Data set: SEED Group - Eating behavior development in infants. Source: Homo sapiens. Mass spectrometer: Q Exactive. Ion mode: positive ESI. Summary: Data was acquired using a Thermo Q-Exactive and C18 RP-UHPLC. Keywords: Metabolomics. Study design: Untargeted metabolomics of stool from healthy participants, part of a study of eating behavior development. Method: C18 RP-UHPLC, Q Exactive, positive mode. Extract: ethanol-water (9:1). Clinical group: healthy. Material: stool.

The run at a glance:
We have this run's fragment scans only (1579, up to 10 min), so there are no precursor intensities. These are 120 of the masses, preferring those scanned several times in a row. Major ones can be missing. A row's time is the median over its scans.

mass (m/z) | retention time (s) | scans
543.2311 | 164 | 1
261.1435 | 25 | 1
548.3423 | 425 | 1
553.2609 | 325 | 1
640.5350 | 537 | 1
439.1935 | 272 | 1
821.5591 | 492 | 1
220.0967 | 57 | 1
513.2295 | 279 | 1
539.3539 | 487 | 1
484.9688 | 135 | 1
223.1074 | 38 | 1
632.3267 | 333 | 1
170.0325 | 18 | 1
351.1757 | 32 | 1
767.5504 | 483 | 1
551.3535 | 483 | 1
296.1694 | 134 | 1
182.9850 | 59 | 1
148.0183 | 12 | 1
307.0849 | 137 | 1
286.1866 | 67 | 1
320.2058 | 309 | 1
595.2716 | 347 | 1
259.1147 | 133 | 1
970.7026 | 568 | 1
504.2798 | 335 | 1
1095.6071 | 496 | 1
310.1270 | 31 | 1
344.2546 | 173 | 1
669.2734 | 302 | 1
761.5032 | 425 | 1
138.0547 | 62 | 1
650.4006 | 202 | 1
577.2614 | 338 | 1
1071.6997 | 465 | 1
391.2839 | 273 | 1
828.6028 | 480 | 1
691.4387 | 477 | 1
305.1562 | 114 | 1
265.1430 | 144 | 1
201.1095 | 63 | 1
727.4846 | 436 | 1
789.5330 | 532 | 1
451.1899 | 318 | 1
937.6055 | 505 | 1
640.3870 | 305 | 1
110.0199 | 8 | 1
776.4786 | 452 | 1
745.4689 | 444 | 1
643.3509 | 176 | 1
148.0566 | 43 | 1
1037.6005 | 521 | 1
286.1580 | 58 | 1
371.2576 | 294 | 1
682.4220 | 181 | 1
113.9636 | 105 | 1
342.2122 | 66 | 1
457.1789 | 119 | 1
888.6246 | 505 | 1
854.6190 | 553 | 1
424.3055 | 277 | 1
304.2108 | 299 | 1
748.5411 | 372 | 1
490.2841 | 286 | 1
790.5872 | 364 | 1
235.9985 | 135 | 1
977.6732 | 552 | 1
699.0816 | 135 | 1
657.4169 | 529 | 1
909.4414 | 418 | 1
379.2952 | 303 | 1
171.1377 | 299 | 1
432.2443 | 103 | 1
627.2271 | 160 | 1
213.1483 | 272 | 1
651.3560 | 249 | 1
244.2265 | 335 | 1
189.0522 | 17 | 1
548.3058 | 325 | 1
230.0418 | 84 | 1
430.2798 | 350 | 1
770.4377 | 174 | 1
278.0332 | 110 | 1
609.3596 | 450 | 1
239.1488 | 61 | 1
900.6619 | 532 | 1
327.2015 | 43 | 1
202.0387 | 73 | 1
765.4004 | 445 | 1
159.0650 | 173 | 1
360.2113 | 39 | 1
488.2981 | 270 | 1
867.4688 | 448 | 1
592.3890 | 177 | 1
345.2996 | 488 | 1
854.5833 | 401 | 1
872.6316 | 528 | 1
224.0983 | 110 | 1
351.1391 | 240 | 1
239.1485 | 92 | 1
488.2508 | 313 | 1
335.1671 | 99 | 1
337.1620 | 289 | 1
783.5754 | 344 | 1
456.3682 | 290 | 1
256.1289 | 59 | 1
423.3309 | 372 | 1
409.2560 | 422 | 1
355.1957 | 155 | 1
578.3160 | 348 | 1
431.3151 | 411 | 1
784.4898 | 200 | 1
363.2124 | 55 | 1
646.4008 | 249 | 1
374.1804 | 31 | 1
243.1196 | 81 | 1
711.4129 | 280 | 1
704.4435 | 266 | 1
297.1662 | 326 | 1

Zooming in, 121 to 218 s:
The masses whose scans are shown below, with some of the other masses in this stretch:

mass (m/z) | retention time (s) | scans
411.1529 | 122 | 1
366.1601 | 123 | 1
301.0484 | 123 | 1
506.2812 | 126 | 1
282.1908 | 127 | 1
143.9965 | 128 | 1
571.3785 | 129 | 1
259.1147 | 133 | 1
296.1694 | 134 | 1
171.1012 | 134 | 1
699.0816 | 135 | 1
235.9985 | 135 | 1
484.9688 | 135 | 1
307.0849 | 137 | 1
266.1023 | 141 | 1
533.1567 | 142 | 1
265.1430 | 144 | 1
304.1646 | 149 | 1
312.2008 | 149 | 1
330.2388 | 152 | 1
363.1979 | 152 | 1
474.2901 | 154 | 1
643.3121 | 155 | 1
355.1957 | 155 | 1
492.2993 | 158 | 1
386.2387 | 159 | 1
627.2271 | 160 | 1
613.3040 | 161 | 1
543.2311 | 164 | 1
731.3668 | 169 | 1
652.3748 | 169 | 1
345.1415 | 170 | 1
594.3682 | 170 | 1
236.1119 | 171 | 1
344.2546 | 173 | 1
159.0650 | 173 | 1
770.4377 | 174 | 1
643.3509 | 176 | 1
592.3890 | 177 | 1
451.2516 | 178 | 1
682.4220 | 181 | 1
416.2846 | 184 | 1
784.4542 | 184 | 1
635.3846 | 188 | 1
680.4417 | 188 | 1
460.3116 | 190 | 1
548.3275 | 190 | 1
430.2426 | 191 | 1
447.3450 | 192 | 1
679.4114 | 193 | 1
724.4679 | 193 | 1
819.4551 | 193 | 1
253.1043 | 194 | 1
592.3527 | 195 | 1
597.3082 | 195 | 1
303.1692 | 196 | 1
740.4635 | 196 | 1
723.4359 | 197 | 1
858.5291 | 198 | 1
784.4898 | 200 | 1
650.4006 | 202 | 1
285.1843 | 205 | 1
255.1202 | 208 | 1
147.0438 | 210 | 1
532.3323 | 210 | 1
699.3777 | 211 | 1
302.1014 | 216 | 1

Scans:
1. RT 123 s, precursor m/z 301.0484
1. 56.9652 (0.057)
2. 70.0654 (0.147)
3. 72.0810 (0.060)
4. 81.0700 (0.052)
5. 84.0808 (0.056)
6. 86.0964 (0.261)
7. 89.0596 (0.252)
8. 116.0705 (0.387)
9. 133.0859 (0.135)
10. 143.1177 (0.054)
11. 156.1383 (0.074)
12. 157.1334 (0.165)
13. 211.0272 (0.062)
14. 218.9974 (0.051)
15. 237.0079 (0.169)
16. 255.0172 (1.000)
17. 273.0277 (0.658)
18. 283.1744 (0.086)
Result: Low-mass fragments fit 116.0705 C5H10NO2+, 89.0596 C4H9O2+, 86.0964 C5H12N+, 84.0808 C5H10N+, 81.0700 C6H9+, 72.0810 C4H10N+, 70.0654 C4H8N+. Commonly read as 89.0596 (polyethylene glycol unit), 86.0964 (leucine or isoleucine immonium), though other structures fit. No formula scored well. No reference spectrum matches.

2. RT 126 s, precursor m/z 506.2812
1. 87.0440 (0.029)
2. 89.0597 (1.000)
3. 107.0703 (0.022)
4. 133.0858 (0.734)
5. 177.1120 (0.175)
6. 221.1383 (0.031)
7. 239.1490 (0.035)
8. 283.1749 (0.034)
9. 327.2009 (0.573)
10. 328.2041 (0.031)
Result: Ion C20H44NO13+, likely [M+NH4]+ of C20H40O13; structure open. Estimated probability 0.96.
Peak formulas, by exact mass: 327.2009 C14H31O8+; 177.1120 C8H17O4+; 89.0597 C4H9O2+
Ranked candidates for C20H40O13 [M+NH4]+: OCCOCCOCCOCCOCCOCCOCCOC1OC(CO)C(O)C(O)C1O (in silico), p=0.20; none of these, p=0.80

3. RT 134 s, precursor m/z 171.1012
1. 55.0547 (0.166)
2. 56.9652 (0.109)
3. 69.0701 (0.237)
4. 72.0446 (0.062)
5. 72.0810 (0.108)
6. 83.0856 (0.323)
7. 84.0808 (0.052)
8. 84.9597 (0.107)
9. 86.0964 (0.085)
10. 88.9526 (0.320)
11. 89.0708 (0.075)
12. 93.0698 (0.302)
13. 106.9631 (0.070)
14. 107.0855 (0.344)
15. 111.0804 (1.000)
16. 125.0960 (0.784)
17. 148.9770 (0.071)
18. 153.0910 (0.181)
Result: Ion C9H15O3+, likely [M+H]+ of C9H14O3; structure open. Estimated probability 0.91.
Peak formulas, by exact mass: 153.0910 C9H13O2+; 125.0960 C8H13O+; 111.0804 C7H11O+; 107.0855 C8H11+; 93.0698 C7H9+; 83.0856 C6H11+; 69.0701 C5H9+; 55.0547 C4H7+

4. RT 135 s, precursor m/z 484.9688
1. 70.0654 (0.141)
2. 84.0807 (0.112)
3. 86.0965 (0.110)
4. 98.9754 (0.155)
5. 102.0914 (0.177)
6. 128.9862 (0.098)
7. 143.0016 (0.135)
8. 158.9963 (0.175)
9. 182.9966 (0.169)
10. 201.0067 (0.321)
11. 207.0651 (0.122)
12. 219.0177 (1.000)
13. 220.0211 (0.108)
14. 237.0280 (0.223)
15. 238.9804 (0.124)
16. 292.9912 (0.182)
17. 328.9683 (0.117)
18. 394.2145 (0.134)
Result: Low-mass fragments fit 102.0914 C5H12NO+, 86.0965 C5H12N+, 84.0807 C5H10N+, 70.0654 C4H8N+. No formula scored well. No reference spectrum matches.

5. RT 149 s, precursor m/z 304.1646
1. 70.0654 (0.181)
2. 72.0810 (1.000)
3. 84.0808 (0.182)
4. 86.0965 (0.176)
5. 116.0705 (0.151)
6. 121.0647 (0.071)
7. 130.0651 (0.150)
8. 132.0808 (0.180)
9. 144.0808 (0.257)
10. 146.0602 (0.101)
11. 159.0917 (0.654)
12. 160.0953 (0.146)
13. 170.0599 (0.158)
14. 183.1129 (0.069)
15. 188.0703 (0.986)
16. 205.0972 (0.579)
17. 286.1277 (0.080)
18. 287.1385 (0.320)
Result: Tentative: Val-trp (C16H21N3O3, [M+H]+), CC(C)C(N)C(=O)NC(Cc1c[nH]c2ccccc12)C(=O)O, or a close isomer.
Peak formulas, by exact mass: 287.1385 C16H19N2O3+; 205.0972 C11H13N2O2+; 188.0703 C11H10NO2+; 170.0599 C11H8NO+; 159.0917 C10H11N2+; 146.0602 C9H8NO+; 144.0808 C10H10N+; 132.0808 C9H10N+; 130.0651 C9H8N+; 116.0705 C5H10NO2+; 86.0965 C5H12N+; 84.0808 C5H10N+; 72.0810 C4H10N+; 70.0654 C4H8N+

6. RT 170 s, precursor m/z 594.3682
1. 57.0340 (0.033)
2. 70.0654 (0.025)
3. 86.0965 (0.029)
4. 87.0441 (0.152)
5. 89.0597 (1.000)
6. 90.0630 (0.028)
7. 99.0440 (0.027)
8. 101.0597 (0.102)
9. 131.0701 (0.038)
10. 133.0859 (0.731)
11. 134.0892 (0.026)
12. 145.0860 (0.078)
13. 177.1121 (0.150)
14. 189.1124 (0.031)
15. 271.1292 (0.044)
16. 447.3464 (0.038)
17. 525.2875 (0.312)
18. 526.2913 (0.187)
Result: Ion C25H56NO14+, likely [M+NH4]+ of C25H52O14; structure open. Estimated probability 0.99. Class: Glycerolipids.
Peak formulas, by exact mass: 177.1121 C8H17O4+; 145.0860 C7H13O3+; 101.0597 C5H9O2+; 89.0597 C4H9O2+; 87.0441 C4H7O2+
Ranked candidates for C25H52O14 [M+NH4]+: OCCOCCOCCOCCOCCOCCOCC(O)COCCOCCOCCOCCOCCO (in silico), p=0.08; COC(O)COCCOCCOCCOCCOCCOCCOCCOCCOCCOCCOCCO, p=0.07; OCCOCCOCCOCCOCCOCCOCCOCCOCCOCCOCCOCC(O)CO (in silico), p=0.04; none of these, p=0.81

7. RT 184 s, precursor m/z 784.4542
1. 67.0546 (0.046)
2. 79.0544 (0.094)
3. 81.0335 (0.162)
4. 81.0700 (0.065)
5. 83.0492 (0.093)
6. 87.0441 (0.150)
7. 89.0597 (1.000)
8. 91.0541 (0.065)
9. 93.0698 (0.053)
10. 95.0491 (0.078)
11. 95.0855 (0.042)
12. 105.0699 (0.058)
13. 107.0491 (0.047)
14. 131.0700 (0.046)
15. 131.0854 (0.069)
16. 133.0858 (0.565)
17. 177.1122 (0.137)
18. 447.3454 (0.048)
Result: Low-mass fragments fit 131.0854 C10H11+, 105.0699 C8H9+, 93.0698 C7H9+, 91.0541 C7H7+, 89.0597 C4H9O2+, 87.0441 C4H7O2+, 83.0492 C5H7O+, 81.0700 C6H9+, 81.0335 C5H5O+, 79.0544 C6H7+. Commonly read as 89.0597 (polyethylene glycol unit), though other structures fit. No formula scored well. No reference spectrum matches.

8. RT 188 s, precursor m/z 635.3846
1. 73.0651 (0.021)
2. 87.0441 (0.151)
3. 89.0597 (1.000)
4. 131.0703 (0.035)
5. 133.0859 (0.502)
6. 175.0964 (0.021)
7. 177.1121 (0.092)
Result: Likely HO-PEG14-OH, OCCOCCOCCOCCOCCOCCOCCOCCOCCOCCOCCOCCOCCOCCO (C28H58O15, [M+H]+). Estimated probability 0.83.
Peak formulas, by exact mass: 177.1121 C8H17O4+; 89.0597 C4H9O2+; 87.0441 C4H7O2+
Ranked candidates for C28H58O15 [M+H]+: HO-PEG14-OH, OCCOCCOCCOCCOCCOCCOCCOCCOCCOCCOCCOCCOCCOCCO, p=0.83; none of these, p=0.17

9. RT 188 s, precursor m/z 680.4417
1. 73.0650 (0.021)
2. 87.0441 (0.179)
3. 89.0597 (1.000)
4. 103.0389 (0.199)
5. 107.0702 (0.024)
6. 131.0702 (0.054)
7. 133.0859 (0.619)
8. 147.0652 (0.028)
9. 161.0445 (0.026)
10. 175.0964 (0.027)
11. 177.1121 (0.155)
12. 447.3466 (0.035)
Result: Ion C30H66NO15+, likely [M+NH4]+ of C30H62O15; structure open. Estimated probability 0.87.
Peak formulas, by exact mass: 177.1121 C8H17O4+; 131.0702 C6H11O3+; 103.0389 C4H7O3+; 89.0597 C4H9O2+; 87.0441 C4H7O2+
Ranked candidates for C30H62O15 [M+NH4]+: CCOCCOCCOCCOCCOCCOCCOCCOCCOCCOCCOCCOCCOCCOCCO, p=0.43; OCCOCCOCCOCCOCCOCCOCCCCOCCOCCOCCOCCOCCOCCOCCO, p=0.17; none of these, p=0.40

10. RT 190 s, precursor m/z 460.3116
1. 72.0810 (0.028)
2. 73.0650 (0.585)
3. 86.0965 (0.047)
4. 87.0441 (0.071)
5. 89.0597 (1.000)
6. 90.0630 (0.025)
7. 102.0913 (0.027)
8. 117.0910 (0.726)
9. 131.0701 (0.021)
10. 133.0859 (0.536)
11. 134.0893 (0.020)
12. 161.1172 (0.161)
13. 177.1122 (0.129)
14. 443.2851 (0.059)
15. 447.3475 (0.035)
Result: Likely PEG-10EO, CCOCCOCCOCCOCCOCCOCCOCCOCCOCCO (C20H42O10, [M+NH4]+). Estimated probability 0.74.
Peak formulas, by exact mass: 443.2851 C20H43O10+; 177.1122 C8H17O4+; 161.1172 C8H17O3+; 117.0910 C6H13O2+; 89.0597 C4H9O2+; 87.0441 C4H7O2+; 73.0650 C4H9O+
Ranked candidates for C20H42O10 [M+NH4]+: PEG-10EO, CCOCCOCCOCCOCCOCCOCCOCCOCCOCCO, p=0.74; none of these, p=0.26

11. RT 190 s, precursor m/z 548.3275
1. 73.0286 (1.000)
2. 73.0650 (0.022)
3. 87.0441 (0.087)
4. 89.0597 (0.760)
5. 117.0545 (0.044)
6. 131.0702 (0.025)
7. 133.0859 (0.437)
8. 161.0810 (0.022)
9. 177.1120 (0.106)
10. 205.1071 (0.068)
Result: Ion C23H50NO13+, likely [M+NH4]+ of C23H46O13; structure open. Estimated probability 0.88.
Peak formulas, by exact mass: 205.1071 C9H17O5+; 177.1120 C8H17O4+; 117.0545 C5H9O3+; 89.0597 C4H9O2+; 87.0441 C4H7O2+; 73.0286 C3H5O2+
Ranked candidates for C23H46O13 [M+NH4]+: O=COCCOCCOCCOCCOCCOCCOCCOCCOCCOCCOCCO (in silico), p=0.20; none of these, p=0.80

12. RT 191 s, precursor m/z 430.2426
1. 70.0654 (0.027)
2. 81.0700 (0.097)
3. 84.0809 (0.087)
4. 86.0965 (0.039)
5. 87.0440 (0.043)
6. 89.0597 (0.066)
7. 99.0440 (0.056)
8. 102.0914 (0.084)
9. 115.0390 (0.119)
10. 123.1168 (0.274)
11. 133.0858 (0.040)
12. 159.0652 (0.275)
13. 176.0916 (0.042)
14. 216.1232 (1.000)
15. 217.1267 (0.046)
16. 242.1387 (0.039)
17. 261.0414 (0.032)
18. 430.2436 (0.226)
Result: Likely COC(=O)CCC(=O)OCCN1C(C)(C)CC(OC(=O)CCC(=O)OC)CC1(C)C (C21H35NO8, [M+H]+). Estimated probability 0.77.
Peak formulas, by exact mass: 430.2436 precursor; 216.1232 C10H18NO4+; 176.0916 C7H14NO4+; 159.0652 C7H11O4+; 123.1168 C9H15+; 115.0390 C5H7O3+; 102.0914 C5H12NO+; 99.0440 C5H7O2+; 89.0597 C4H9O2+; 87.0440 C4H7O2+; 84.0809 C5H10N+ tetrahydropyridinium (piperidine type); 81.0700 C6H9+
Ranked candidates for C21H35NO8 [M+H]+: COC(=O)CCC(=O)OCCN1C(C)(C)CC(OC(=O)CCC(=O)OC)CC1(C)C, p=0.77; none of these, p=0.23

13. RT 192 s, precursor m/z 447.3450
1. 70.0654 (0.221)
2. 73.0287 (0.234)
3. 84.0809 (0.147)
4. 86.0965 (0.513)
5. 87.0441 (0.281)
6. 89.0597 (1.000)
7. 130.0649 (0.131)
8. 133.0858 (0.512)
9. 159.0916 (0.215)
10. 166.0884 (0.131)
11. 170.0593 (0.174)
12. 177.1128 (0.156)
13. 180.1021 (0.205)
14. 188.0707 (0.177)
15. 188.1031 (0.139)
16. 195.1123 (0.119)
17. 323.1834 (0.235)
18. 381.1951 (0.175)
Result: Low-mass fragments fit 159.0916 C10H11N2+, 130.0649 C9H8N+, 89.0597 C4H9O2+, 87.0441 C4H7O2+, 86.0965 C5H12N+, 84.0809 C5H10N+, 73.0287 C3H5O2+, 70.0654 C4H8N+. Commonly read as 159.0916 (tryptophan immonium), 89.0597 (polyethylene glycol unit), 86.0965 (leucine or isoleucine immonium), though other structures fit. No formula scored well. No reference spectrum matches.

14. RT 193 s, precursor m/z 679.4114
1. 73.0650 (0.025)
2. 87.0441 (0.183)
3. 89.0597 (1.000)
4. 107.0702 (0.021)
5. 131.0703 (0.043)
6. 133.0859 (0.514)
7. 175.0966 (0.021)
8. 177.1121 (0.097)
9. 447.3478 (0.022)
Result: Likely HO-PEG15-OH, OCCOCCOCCOCCOCCOCCOCCOCCOCCOCCOCCOCCOCCOCCOCCO (C30H62O16, [M+H]+). Estimated probability 0.86.
Peak formulas, by exact mass: 177.1121 C8H17O4+; 131.0703 C6H11O3+; 89.0597 C4H9O2+; 87.0441 C4H7O2+
Ranked candidates for C30H62O16 [M+H]+: HO-PEG15-OH, OCCOCCOCCOCCOCCOCCOCCOCCOCCOCCOCCOCCOCCOCCOCCO, p=0.86; none of these, p=0.14

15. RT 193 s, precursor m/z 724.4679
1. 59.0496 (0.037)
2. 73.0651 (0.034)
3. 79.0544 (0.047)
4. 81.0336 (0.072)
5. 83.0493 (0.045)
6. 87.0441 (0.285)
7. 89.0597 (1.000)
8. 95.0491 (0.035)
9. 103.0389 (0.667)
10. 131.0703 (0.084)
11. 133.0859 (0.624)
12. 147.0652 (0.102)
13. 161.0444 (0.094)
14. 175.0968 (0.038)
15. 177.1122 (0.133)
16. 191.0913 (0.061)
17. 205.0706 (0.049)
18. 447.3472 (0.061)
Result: Tentative composition C32H70NO16+. Estimated probability 0.64.
Peak formulas, by exact mass: 205.0706 C8H13O6+; 191.0913 C8H15O5+; 177.1122 C8H17O4+; 161.0444 C6H9O5+; 147.0652 C6H11O4+; 131.0703 C6H11O3+; 103.0389 C4H7O3+; 89.0597 C4H9O2+; 87.0441 C4H7O2+; 83.0493 C5H7O+; 81.0336 C5H5O+; 79.0544 C6H7+

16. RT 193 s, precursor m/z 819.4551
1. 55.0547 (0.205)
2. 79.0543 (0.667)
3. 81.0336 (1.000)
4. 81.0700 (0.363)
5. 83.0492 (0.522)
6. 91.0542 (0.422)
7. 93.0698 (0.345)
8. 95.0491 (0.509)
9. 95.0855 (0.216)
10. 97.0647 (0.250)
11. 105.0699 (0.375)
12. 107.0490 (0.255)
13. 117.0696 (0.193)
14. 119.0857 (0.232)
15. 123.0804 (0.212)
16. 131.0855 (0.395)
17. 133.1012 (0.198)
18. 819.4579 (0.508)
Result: Ion C35H72NaO19+, likely [M+Na]+ of C35H72O19; structure open. This ion alone may not settle the call. Estimated probability 0.79.
Peak formulas, by exact mass: 819.4579 precursor; 131.0855 C10H11+; 123.0804 C8H11O+; 119.0857 C9H11+; 117.0696 C9H9+; 107.0490 C7H7O+; 105.0699 C8H9+; 97.0647 C6H9O+; 95.0855 C7H11+; 95.0491 C6H7O+; 93.0698 C7H9+; 91.0542 C7H7+; 83.0492 C5H7O+; 81.0700 C6H9+; 81.0336 C5H5O+; 79.0543 C6H7+; 55.0547 C4H7+

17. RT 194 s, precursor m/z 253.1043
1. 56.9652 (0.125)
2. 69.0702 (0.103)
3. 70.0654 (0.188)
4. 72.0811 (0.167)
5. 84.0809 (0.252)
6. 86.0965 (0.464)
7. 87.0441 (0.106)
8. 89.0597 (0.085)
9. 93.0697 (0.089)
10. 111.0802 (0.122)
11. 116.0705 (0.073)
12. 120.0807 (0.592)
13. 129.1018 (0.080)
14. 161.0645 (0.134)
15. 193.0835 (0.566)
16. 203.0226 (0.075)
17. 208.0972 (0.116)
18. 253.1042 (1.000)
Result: Precursor loses C2H4O2 to 193.0835. Low-mass fragments fit 120.0807 C8H10N+, 116.0705 C5H10NO2+, 93.0697 C7H9+, 89.0597 C4H9O2+, 87.0441 C4H7O2+, 86.0965 C5H12N+, 84.0809 C5H10N+, 70.0654 C4H8N+, 69.0702 C5H9+. Commonly read as 120.0807 (phenylalanine immonium), 86.0965 (leucine or isoleucine immonium), 84.0809 (lysine or pipecolate immonium), though other structures fit. No formula scored well. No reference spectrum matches.

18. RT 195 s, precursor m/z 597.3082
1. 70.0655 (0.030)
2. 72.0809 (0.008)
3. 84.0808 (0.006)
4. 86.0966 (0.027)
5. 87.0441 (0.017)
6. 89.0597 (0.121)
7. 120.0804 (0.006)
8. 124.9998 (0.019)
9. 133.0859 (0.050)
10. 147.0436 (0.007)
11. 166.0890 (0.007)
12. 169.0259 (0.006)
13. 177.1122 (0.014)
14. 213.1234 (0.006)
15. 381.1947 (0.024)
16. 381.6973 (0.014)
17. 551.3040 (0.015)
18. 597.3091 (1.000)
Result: Precursor loses CH2O2 to 551.3040. Low-mass fragments fit 89.0597 C4H9O2+, 87.0441 C4H7O2+, 86.0966 C5H12N+, 84.0808 C5H10N+, 72.0809 C4H10N+, 70.0655 C4H8N+. Commonly read as 89.0597 (polyethylene glycol unit), 86.0966 (leucine or isoleucine immonium), 70.0655 (proline immonium), though other structures fit. No formula scored well. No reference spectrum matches.

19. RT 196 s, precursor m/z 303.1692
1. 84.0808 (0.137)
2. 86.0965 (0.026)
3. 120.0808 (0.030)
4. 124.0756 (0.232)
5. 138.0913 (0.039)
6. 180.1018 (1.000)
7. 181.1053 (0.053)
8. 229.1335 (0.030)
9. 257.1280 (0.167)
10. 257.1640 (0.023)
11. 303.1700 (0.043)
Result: Tentative composition C17H23N2O3+. Estimated probability 0.53.
Peak formulas, by exact mass: 303.1700 precursor; 257.1280 C15H17N2O2+; 180.1018 C10H14NO2+; 124.0756 C7H10NO+; 84.0808 C5H10N+

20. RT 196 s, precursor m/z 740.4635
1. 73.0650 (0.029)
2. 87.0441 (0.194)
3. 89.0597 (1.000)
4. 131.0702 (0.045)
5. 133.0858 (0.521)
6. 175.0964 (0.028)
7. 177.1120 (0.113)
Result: Likely HO-PEG16-OH, OCCOCCOCCOCCOCCOCCOCCOCCOCCOCCOCCOCCOCCOCCOCCOCCO (C32H66O17, [M+NH4]+). Estimated probability 0.84. Class: Organooxygen compounds.
Peak formulas, by exact mass: 177.1120 C8H17O4+; 131.0702 C6H11O3+; 89.0597 C4H9O2+; 87.0441 C4H7O2+
Ranked candidates for C32H66O17 [M+NH4]+: HO-PEG16-OH, OCCOCCOCCOCCOCCOCCOCCOCCOCCOCCOCCOCCOCCOCCOCCOCCO, p=0.84; none of these, p=0.16

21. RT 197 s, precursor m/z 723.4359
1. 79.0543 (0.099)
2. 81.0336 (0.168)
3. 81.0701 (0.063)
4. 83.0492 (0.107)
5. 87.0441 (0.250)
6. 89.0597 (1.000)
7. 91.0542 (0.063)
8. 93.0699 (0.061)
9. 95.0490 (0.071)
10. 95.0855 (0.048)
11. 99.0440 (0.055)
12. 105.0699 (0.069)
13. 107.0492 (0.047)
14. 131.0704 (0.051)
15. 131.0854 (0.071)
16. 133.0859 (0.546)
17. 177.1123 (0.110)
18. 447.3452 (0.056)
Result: Elutes with scan 20, and together they fit one molecule, C32H66O17, as [M+NH4]+ there and [M+H]+ here. Likely HO-PEG16-OH, OCCOCCOCCOCCOCCOCCOCCOCCOCCOCCOCCOCCOCCOCCOCCOCCO (C32H66O17, [M+H]+). A better scan would help confirm this. Estimated probability 0.84.
Peak formulas, by exact mass: 177.1123 C8H17O4+; 131.0854 C10H11+; 131.0704 C6H11O3+; 107.0492 C7H7O+; 105.0699 C8H9+; 99.0440 C5H7O2+; 95.0855 C7H11+; 95.0490 C6H7O+; 93.0699 C7H9+; 91.0542 C7H7+; 89.0597 C4H9O2+; 87.0441 C4H7O2+; 83.0492 C5H7O+; 81.0701 C6H9+; 81.0336 C5H5O+; 79.0543 C6H7+
Ranked candidates for C32H66O17 [M+H]+: HO-PEG16-OH, OCCOCCOCCOCCOCCOCCOCCOCCOCCOCCOCCOCCOCCOCCOCCOCCO, p=0.84; none of these, p=0.16

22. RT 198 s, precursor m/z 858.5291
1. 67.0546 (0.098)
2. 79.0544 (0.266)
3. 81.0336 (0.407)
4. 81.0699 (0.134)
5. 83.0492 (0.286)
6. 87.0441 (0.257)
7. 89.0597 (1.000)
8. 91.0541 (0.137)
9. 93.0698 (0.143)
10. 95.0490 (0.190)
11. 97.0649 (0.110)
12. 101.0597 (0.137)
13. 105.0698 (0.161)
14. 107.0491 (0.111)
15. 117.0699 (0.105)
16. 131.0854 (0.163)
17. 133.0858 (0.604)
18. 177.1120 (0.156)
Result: Tentative composition C38H76N5O16+. This ion alone may not settle the call. Estimated probability 0.53.
Peak formulas, by exact mass: 177.1120 C8H17O4+; 131.0854 C10H11+; 117.0699 C9H9+; 107.0491 C7H7O+; 105.0698 C8H9+; 101.0597 C5H9O2+; 97.0649 C6H9O+; 95.0490 C6H7O+; 93.0698 C7H9+; 91.0541 C7H7+; 89.0597 C4H9O2+; 87.0441 C4H7O2+; 83.0492 C5H7O+; 81.0699 C6H9+; 81.0336 C5H5O+; 79.0544 C6H7+; 67.0546 C5H7+

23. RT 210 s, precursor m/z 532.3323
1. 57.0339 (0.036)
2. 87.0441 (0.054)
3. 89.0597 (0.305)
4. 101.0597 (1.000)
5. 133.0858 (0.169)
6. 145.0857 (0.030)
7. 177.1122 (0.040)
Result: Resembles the [M+NH4]+ spectrum of undecaethylene glycol (OCCOCCOCCOCCOCCOCCOCCOCCOCCOCCOCCO, m/z 520.3328); the precursor differs by +C. Likely C23H46O12, observed as [M+NH4]+. Treat the relationship as a lead only.
Peak formulas, by exact mass: 177.1122 C8H17O4+; 145.0857 C7H13O3+; 101.0597 C5H9O2+; 89.0597 C4H9O2+; 87.0441 C4H7O2+

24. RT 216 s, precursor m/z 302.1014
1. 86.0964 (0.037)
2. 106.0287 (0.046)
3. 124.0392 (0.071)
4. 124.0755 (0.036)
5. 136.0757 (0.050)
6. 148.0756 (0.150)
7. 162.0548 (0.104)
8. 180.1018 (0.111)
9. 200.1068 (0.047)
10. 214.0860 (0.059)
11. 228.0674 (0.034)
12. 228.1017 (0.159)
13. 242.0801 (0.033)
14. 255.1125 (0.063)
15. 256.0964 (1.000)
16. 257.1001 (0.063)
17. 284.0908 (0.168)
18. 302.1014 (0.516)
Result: Composition C16H16NO5+; not identified further. Estimated probability 0.99.
Peak formulas, by exact mass: 302.1014 precursor; 284.0908 C16H14NO4+; 256.0964 C15H14NO3+; 228.1017 C14H14NO2+; 214.0860 C13H12NO2+; 200.1068 C13H14NO+; 162.0548 C9H8NO2+; 148.0756 C9H10NO+; 136.0757 C8H10NO+; 124.0392 C6H6NO2+; 106.0287 C6H4NO+

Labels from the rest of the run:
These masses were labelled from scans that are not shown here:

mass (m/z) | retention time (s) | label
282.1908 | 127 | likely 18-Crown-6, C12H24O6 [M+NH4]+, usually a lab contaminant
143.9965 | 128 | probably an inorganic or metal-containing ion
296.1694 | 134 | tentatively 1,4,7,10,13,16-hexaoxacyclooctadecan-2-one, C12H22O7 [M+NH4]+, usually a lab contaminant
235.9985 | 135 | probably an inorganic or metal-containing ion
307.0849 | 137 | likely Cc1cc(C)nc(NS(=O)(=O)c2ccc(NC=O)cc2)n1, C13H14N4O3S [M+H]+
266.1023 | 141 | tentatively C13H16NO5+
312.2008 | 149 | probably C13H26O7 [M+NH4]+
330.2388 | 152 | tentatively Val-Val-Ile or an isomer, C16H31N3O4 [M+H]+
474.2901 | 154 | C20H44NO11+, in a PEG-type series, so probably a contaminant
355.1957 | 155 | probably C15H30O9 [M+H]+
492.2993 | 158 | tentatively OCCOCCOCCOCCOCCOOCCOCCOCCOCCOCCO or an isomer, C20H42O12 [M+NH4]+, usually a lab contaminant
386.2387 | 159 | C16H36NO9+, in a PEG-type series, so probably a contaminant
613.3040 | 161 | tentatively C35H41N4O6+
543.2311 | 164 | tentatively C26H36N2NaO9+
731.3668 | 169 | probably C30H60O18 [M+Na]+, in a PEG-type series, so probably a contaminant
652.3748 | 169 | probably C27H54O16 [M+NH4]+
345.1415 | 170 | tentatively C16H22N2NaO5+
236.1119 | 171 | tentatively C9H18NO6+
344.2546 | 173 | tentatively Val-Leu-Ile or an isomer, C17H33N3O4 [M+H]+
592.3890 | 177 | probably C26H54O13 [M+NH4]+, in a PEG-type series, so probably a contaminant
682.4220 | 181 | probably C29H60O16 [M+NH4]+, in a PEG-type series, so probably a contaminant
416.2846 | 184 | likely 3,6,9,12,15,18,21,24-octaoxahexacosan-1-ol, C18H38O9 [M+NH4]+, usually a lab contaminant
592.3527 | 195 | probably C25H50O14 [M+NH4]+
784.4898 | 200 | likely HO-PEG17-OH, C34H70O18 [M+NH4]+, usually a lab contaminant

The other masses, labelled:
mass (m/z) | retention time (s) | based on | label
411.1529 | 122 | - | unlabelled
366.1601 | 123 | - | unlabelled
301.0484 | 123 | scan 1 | unlabelled
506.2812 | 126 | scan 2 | probably C20H40O13 [M+NH4]+
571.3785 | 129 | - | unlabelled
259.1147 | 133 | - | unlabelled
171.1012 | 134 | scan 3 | probably C9H14O3 [M+H]+
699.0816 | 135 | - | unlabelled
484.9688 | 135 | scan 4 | unlabelled
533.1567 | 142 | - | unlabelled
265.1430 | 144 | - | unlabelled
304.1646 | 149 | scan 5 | tentatively Val-trp or an isomer, C16H21N3O3 [M+H]+
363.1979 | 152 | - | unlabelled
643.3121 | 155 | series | probably an ethoxylated polymer, in a series with steps of C2H4O
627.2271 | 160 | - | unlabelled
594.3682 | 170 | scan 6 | probably C25H52O14 [M+NH4]+, in a PEG-type series, so probably a contaminant
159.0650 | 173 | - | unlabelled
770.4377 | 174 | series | probably an ethoxylated polymer, in a series with steps of C2H4O
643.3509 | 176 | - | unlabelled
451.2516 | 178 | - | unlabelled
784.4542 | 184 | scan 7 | unlabelled
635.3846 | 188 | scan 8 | likely HO-PEG14-OH, C28H58O15 [M+H]+, usually a lab contaminant
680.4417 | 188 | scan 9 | probably C30H62O15 [M+NH4]+, in a PEG-type series, so probably a contaminant
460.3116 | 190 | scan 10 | likely PEG-10EO, C20H42O10 [M+NH4]+, usually a lab contaminant
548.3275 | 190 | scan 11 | probably C23H46O13 [M+NH4]+
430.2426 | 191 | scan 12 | likely COC(=O)CCC(=O)OCCN1C(C)(C)CC(OC(=O)CCC(=O)OC)CC1(C)C, C21H35NO8 [M+H]+, usually a lab contaminant
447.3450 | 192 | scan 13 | unlabelled
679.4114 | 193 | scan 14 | likely HO-PEG15-OH, C30H62O16 [M+H]+, usually a lab contaminant
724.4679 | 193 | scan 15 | tentatively C32H70NO16+, in a PEG-type series, so probably a contaminant
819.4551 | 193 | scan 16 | probably C35H72O19 [M+Na]+
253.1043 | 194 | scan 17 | unlabelled
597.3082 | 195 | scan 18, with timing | probably [M+Na]+ of the molecule that gives 592.3527 (C25H50O14)
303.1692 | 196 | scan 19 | tentatively C17H23N2O3+
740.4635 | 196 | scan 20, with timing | probably [M+NH4]+ of the molecule that gives 723.4359 (likely HO-PEG16-OH), usually a lab contaminant
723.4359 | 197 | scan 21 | likely HO-PEG16-OH, C32H66O17 [M+H]+, usually a lab contaminant
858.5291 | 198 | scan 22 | tentatively C38H76N5O16+
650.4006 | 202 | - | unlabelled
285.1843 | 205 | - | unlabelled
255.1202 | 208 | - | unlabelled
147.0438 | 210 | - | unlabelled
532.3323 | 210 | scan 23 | probably C23H46O12 [M+NH4]+
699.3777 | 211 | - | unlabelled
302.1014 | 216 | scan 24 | C16H16NO5+

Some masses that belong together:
- At 195 s, 2 masses probably come from one molecule, C25H50O14: 592.3527 [M+NH4]+ and 597.3082 [M+Na]+.
- At 197 s, 2 masses probably come from one molecule, likely HO-PEG16-OH (C32H66O17), usually a lab contaminant: 723.4359 [M+H]+ and 740.4635 [M+NH4]+.